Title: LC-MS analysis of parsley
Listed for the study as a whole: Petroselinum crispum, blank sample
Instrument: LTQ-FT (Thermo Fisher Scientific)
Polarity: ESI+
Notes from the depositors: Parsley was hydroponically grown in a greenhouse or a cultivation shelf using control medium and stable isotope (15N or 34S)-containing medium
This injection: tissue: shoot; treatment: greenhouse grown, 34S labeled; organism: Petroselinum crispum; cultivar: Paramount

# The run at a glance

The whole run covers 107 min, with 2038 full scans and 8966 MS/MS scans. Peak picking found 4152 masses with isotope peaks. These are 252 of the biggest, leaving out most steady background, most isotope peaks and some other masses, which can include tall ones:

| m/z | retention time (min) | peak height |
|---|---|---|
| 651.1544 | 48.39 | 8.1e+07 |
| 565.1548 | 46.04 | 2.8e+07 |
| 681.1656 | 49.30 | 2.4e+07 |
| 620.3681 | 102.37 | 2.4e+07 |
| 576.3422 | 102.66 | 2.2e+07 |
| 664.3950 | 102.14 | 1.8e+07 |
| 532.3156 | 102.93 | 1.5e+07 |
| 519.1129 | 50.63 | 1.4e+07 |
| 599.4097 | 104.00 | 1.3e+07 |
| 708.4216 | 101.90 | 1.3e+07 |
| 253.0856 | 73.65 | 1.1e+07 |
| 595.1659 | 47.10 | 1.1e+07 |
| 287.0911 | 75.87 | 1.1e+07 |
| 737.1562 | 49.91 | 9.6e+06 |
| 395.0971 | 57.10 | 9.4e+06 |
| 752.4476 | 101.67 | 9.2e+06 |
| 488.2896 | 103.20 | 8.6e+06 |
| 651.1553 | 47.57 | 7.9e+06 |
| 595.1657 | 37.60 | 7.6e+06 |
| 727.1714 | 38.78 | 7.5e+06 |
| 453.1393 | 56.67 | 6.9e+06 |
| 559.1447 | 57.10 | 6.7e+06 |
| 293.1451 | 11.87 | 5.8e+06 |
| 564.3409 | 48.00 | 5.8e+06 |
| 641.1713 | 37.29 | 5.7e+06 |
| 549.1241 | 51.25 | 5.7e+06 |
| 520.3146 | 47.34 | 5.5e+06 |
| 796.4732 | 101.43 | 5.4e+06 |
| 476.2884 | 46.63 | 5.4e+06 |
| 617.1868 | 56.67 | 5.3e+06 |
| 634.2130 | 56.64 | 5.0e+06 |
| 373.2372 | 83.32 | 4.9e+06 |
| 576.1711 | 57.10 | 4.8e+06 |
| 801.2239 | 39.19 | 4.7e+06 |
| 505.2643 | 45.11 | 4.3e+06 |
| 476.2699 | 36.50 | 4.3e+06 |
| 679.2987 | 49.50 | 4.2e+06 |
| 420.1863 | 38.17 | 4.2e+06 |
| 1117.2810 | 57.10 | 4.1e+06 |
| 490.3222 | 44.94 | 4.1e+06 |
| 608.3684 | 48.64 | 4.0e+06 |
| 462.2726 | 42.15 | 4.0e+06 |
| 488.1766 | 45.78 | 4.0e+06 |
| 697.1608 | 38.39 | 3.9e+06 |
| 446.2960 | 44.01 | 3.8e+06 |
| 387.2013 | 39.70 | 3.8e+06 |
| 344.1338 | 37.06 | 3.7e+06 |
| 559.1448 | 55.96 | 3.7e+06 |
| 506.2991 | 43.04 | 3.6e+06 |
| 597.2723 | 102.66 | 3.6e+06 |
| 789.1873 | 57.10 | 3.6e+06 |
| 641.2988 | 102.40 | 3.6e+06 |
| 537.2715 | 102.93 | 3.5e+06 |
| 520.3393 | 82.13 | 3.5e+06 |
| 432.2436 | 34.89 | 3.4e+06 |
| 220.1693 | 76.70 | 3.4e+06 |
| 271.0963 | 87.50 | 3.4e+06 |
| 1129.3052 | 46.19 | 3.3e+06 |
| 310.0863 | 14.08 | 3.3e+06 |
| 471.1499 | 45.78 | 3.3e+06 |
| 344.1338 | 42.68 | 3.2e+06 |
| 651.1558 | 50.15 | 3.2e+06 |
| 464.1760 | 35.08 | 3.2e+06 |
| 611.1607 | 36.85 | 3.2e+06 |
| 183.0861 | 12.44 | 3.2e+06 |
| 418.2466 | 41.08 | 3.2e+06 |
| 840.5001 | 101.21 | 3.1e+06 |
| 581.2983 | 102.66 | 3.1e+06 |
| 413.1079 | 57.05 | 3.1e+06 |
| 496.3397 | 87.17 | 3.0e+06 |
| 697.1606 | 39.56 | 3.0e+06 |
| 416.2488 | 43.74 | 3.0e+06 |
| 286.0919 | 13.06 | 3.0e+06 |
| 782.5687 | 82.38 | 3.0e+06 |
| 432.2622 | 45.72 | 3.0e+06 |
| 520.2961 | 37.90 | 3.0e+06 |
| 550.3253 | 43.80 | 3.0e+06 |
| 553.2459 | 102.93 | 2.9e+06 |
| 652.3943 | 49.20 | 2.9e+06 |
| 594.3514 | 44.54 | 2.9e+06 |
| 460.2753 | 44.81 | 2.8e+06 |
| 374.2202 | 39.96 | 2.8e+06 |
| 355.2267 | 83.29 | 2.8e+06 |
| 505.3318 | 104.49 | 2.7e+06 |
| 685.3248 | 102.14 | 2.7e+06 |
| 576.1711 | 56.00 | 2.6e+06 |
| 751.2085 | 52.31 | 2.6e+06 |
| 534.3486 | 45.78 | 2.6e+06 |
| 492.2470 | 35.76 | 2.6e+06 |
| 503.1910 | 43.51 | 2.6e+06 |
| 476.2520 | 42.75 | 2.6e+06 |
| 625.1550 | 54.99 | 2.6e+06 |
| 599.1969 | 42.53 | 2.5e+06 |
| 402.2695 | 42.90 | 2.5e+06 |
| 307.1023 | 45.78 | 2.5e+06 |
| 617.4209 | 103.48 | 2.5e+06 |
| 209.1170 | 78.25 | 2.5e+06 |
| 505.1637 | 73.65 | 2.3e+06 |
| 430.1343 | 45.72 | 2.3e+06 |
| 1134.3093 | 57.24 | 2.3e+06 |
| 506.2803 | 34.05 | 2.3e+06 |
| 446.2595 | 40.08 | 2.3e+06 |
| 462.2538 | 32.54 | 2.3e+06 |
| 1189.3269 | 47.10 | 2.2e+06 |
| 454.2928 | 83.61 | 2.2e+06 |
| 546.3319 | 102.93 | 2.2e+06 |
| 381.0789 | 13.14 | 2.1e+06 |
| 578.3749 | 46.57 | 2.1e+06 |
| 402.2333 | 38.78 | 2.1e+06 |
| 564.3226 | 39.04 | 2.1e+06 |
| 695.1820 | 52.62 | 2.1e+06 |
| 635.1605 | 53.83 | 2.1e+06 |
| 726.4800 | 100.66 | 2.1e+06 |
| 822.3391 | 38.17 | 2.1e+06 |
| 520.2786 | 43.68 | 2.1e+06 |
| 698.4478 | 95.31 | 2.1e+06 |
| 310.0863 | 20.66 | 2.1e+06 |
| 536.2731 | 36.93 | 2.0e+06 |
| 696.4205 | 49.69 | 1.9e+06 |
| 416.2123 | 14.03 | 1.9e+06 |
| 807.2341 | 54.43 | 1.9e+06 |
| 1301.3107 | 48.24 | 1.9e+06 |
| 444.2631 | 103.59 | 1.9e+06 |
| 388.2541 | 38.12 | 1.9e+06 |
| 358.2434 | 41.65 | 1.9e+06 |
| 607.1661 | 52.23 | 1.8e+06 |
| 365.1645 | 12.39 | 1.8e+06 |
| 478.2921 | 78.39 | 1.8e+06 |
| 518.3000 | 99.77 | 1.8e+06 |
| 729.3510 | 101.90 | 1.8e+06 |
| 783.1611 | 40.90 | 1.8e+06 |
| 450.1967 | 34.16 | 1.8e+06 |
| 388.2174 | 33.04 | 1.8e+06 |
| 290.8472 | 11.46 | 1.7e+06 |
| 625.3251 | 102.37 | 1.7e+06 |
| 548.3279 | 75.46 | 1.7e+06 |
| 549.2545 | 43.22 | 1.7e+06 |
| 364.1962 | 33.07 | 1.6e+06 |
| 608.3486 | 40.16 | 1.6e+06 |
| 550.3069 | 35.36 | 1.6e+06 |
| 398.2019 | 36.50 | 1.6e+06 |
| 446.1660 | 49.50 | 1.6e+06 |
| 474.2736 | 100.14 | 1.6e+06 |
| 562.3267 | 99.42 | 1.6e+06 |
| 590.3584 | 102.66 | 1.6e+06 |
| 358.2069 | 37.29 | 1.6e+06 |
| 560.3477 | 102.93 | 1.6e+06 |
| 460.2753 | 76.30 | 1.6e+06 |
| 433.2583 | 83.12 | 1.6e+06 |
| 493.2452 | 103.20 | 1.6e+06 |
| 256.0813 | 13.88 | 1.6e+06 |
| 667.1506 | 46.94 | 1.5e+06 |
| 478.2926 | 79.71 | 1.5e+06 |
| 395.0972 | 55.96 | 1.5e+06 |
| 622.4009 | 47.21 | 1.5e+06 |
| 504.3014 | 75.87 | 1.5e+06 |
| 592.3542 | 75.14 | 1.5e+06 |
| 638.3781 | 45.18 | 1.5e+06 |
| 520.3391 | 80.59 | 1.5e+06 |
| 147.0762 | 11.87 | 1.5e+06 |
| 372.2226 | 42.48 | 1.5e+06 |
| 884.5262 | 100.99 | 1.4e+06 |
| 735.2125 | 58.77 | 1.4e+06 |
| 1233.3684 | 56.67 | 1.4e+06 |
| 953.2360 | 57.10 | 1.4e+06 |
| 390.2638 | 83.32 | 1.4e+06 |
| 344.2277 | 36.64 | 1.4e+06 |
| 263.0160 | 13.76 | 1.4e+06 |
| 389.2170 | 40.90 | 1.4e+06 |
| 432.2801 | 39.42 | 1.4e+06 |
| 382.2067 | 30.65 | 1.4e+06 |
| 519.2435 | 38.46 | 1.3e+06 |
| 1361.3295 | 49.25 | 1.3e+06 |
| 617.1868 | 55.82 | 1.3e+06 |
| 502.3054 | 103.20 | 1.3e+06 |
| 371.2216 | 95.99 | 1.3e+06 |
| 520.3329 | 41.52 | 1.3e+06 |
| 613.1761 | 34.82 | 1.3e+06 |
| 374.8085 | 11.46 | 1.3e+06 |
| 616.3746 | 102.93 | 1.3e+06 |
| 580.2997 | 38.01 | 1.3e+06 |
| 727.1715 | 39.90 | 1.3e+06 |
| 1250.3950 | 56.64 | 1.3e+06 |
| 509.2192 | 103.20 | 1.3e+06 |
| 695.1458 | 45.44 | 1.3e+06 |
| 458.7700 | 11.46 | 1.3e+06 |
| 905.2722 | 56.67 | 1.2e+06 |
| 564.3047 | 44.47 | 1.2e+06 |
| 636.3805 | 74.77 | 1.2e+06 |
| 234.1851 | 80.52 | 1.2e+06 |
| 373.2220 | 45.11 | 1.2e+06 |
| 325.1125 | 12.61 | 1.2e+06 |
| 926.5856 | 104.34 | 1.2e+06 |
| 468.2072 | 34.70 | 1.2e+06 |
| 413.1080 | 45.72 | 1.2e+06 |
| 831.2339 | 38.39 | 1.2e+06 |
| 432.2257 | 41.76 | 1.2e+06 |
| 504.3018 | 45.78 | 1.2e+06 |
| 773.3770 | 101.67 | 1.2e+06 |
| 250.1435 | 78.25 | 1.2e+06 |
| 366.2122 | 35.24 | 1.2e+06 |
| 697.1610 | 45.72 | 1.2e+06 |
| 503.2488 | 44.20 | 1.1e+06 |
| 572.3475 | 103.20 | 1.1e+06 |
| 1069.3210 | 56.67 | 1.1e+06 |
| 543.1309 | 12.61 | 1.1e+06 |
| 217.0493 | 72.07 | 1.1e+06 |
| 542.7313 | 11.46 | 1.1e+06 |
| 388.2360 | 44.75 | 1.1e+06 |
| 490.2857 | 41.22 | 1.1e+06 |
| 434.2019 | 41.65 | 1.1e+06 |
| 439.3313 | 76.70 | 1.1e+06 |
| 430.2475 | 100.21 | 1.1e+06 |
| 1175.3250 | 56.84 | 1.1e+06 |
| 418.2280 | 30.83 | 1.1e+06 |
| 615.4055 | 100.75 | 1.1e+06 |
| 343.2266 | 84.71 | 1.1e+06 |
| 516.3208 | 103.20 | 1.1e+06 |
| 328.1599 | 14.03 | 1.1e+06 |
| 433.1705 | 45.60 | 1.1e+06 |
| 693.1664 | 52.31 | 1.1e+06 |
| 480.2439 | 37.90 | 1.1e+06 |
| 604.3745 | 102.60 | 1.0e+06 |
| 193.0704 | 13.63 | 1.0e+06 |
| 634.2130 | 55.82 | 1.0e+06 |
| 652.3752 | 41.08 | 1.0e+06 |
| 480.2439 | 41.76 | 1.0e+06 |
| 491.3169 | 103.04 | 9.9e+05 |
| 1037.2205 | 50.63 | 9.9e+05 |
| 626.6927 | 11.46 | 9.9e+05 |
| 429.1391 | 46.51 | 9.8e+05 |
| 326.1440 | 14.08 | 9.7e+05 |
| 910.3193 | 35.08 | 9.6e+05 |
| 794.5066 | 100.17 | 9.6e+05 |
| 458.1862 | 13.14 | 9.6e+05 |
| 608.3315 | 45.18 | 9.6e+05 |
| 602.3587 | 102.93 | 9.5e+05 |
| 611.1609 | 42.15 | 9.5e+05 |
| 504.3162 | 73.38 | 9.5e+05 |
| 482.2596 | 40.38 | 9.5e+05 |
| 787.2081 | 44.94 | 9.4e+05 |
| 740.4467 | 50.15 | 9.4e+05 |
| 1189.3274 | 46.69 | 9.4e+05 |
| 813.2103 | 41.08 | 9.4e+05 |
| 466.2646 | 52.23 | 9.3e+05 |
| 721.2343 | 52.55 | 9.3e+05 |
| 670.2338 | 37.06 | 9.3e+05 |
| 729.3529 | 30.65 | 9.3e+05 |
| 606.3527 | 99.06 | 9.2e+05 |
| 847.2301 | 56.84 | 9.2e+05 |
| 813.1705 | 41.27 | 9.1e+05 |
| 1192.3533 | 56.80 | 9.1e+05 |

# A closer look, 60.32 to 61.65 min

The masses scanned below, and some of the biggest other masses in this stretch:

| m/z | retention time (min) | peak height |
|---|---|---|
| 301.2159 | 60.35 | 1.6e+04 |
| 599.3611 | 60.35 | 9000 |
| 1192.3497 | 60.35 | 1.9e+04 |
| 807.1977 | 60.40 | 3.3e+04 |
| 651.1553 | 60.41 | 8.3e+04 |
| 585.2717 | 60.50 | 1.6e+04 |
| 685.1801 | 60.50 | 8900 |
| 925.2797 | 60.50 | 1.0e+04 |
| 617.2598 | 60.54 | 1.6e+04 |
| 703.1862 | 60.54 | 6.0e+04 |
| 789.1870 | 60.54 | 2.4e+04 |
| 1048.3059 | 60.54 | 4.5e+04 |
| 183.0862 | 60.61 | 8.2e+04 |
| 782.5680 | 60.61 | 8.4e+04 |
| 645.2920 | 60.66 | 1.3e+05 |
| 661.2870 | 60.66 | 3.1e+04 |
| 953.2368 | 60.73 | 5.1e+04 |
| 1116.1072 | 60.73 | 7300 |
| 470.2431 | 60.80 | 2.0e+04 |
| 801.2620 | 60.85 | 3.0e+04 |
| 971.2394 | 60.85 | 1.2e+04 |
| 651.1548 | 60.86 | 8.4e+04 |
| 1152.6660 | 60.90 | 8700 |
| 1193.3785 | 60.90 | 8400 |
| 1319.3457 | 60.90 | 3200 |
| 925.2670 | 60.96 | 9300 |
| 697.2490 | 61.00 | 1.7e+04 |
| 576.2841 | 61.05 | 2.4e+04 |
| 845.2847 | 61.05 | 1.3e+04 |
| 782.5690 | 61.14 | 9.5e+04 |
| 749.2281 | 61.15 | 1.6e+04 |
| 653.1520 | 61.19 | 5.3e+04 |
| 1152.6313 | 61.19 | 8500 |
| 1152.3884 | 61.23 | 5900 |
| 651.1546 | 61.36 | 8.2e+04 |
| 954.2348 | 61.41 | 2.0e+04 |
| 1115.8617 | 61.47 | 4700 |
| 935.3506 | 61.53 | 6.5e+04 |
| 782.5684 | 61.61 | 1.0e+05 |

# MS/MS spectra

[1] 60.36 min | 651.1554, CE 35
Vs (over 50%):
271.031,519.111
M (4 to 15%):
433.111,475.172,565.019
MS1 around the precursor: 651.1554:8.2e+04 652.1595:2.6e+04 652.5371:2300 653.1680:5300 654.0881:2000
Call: Tentative formulas, best first: C29H31O17+, score 0.86; C21H37N2O17P2+, score 0.11. Top candidate: [M+H]+ of C29H30O17. If C29H31O17+: assigned product ions: 519.111 C24H23O13+, 433.111 C21H21O10+, 271.031 C7H11O11+.

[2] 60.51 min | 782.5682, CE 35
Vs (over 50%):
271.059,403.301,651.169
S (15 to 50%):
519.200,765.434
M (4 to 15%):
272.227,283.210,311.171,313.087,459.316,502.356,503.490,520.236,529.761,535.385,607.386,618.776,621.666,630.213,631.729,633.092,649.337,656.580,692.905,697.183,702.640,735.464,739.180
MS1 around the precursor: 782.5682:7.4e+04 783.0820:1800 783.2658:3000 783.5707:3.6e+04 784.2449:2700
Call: Tentative composition C44H81NO8P+. Much of the strong signal is not assigned to this ion.

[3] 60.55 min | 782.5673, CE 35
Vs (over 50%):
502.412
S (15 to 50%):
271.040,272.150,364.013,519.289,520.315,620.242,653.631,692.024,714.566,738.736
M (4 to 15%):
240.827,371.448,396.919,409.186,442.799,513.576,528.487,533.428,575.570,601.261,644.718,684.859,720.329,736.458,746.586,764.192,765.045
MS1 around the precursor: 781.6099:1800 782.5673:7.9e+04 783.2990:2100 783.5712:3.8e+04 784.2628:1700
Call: Tentative composition C44H81NO8P+. A better scan would help confirm this.

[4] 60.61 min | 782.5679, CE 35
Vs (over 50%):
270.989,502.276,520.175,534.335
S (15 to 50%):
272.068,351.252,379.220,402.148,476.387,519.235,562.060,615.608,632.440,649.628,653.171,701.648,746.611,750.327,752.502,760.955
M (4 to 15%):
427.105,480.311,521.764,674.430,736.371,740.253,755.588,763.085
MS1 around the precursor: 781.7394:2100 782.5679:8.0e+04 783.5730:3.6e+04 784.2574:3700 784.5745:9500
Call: Tentative composition C44H81NO8P+. A better scan would help confirm this. Much of the strong signal is not assigned to this ion.

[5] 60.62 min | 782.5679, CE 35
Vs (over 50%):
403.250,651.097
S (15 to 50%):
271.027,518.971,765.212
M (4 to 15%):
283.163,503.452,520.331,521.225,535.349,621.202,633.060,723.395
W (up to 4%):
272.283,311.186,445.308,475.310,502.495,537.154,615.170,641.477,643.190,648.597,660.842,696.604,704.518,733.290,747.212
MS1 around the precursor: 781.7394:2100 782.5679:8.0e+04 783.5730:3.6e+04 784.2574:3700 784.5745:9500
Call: Tentative composition C44H81NO8P+. A better scan would help confirm this. Much of the strong signal is not assigned to this ion.

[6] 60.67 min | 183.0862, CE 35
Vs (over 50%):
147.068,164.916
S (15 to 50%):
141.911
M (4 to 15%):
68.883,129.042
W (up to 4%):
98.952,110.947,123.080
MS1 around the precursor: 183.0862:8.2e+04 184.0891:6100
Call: Tentative composition C6H15O6+. Much of the strong signal is not assigned to this ion.

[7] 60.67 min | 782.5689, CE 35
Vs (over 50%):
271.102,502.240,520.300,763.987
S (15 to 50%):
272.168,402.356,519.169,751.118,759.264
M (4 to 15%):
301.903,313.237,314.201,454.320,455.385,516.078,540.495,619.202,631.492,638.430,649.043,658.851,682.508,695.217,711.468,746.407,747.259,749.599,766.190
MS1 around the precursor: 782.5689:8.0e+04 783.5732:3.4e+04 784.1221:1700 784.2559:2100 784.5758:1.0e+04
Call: Tentative composition C44H81NO8P+. Much of the strong signal is not assigned to this ion.

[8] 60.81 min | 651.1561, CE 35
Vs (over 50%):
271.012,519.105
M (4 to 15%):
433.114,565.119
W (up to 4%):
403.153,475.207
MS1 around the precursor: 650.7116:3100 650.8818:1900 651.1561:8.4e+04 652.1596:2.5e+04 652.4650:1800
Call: Ion formula C29H31O17+; adduct and structure open. A better scan would help confirm this.

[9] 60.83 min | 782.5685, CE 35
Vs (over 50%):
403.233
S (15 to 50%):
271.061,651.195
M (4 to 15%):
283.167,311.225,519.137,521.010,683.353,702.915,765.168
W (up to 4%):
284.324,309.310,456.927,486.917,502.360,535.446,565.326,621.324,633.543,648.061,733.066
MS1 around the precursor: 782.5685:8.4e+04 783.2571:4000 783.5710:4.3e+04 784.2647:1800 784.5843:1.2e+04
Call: Tentative composition C44H81NO8P+.

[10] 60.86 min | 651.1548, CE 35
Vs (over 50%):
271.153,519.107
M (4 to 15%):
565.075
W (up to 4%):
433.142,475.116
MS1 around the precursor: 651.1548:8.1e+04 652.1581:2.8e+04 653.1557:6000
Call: Ion formula C29H31O17+; adduct and structure open. A better scan would help confirm this. Estimated probability 0.98.
Peaks:
- m/z 271.153 C14H23O5+

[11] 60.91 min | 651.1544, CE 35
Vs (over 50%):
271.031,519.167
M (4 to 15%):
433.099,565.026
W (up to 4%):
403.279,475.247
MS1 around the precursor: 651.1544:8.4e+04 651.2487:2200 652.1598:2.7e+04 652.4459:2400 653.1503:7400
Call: Ion formula C29H31O17+; adduct and structure open. A better scan would help confirm this.

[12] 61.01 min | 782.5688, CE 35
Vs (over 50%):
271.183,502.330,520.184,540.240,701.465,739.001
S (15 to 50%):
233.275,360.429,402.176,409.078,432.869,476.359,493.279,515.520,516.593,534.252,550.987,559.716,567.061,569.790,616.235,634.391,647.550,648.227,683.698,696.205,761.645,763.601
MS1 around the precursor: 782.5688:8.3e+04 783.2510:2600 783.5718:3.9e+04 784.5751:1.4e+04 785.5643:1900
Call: Tentative composition C44H81NO8P+. Much of the strong signal is not assigned to this ion.

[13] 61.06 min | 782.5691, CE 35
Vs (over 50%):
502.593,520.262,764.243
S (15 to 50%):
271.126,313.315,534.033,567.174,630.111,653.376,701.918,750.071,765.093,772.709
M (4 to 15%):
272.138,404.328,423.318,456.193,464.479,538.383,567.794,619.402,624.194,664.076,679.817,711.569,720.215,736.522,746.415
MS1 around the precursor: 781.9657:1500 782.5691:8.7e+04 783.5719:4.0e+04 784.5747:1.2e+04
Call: Tentative composition C44H81NO8P+. Much of the strong signal is not assigned to this ion.

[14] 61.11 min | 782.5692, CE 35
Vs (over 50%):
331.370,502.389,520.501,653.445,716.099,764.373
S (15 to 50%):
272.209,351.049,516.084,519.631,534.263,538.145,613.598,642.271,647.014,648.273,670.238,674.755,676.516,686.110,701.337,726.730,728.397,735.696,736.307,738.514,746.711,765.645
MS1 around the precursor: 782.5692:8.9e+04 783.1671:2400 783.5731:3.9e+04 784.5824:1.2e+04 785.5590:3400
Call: Tentative composition C44H81NO8P+. Much of the strong signal is not assigned to this ion.

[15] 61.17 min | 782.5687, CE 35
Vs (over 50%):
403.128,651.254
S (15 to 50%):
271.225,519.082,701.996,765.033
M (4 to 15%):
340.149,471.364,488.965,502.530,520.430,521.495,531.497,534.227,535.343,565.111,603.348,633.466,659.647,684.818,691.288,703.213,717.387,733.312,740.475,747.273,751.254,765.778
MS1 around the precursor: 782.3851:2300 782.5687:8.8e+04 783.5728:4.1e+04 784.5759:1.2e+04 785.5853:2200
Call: Tentative composition C44H81NO8P+. Much of the strong signal is not assigned to this ion.

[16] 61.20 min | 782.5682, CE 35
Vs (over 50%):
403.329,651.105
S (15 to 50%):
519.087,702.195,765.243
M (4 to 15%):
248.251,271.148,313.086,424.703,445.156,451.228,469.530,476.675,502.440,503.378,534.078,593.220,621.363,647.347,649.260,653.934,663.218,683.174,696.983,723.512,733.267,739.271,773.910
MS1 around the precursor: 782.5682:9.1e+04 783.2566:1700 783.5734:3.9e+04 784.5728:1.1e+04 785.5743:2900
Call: Tentatively the lipid PC 36:4 (C44H80NO8P, [M+H]+). Much of the strong signal is not assigned to this ion.

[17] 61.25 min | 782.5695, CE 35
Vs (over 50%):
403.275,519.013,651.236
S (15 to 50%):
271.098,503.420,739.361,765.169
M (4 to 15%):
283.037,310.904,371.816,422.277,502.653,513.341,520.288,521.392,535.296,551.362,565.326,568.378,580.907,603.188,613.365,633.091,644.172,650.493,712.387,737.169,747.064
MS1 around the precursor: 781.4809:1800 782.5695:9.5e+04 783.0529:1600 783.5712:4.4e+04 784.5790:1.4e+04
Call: Tentative composition C44H81NO8P+. Much of the strong signal is not assigned to this ion.

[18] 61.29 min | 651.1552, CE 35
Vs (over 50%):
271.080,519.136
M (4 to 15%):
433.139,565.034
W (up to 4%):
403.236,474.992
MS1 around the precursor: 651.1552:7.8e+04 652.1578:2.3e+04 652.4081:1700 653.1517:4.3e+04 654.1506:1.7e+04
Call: Tentative formulas, best first: C21H37N2O17P2+, score 0.09.

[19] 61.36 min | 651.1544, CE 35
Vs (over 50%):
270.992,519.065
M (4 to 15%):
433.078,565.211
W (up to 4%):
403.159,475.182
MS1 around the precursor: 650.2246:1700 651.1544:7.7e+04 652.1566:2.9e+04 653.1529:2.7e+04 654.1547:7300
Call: Tentative formulas, best first: C23H32N4O16P+, score 0.12.

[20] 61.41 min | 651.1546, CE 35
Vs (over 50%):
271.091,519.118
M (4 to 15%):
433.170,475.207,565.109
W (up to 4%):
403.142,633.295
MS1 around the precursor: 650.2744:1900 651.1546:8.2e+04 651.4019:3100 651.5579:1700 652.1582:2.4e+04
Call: Ion formula C29H31O17+; adduct and structure open. A better scan would help confirm this. Much of the strong signal is not assigned to this ion.

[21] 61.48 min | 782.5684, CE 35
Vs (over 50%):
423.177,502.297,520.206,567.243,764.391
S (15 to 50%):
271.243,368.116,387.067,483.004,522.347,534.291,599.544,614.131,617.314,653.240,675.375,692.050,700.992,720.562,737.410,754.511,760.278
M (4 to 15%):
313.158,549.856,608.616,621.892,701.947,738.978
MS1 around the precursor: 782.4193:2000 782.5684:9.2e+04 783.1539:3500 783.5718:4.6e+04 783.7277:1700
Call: Tentative composition C44H81NO8P+. Much of the strong signal is not assigned to this ion.

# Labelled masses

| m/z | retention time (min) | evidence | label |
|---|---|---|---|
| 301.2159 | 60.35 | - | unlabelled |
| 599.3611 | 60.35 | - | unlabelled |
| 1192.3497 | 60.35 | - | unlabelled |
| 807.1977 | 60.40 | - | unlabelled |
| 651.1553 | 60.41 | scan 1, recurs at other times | unlabelled (perhaps background, or a peak's tail) |
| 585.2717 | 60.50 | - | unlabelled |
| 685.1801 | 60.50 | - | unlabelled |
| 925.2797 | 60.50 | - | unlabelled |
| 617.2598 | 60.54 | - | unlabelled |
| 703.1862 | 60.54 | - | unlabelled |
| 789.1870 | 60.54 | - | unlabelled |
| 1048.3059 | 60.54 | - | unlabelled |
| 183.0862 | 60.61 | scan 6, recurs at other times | tentatively C6H15O6+ (the spectrum may be mixed) (perhaps background, or a peak's tail) |
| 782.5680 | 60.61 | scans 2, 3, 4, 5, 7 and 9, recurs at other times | tentatively C44H81NO8P+ (the spectrum may be mixed) (perhaps background, or a peak's tail) |
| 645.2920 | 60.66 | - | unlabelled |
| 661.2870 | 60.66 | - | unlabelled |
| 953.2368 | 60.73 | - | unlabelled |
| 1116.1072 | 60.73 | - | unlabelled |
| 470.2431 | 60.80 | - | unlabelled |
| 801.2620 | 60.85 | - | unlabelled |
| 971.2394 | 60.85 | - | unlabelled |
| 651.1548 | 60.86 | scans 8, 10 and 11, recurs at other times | probably C29H31O17+ (perhaps background, or a peak's tail) |
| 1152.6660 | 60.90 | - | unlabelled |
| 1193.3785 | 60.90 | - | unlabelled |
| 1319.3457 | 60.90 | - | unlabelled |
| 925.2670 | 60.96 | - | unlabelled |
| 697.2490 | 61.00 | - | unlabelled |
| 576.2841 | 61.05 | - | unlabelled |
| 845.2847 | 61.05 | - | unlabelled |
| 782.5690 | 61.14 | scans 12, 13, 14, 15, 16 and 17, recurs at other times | tentatively PC 36:4, C44H80NO8P [M+H]+ (the spectrum may be mixed) (perhaps background, or a peak's tail) |
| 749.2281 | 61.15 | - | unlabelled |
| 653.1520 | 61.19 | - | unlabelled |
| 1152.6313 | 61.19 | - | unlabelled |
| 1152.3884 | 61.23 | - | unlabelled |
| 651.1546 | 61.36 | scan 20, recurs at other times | probably C29H31O17+ (the spectrum may be mixed) (perhaps background, or a peak's tail) |
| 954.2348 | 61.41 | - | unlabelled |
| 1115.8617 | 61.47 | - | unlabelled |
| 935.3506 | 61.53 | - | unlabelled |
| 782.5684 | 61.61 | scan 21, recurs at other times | tentatively C44H81NO8P+ (the spectrum may be mixed) (perhaps background, or a peak's tail) |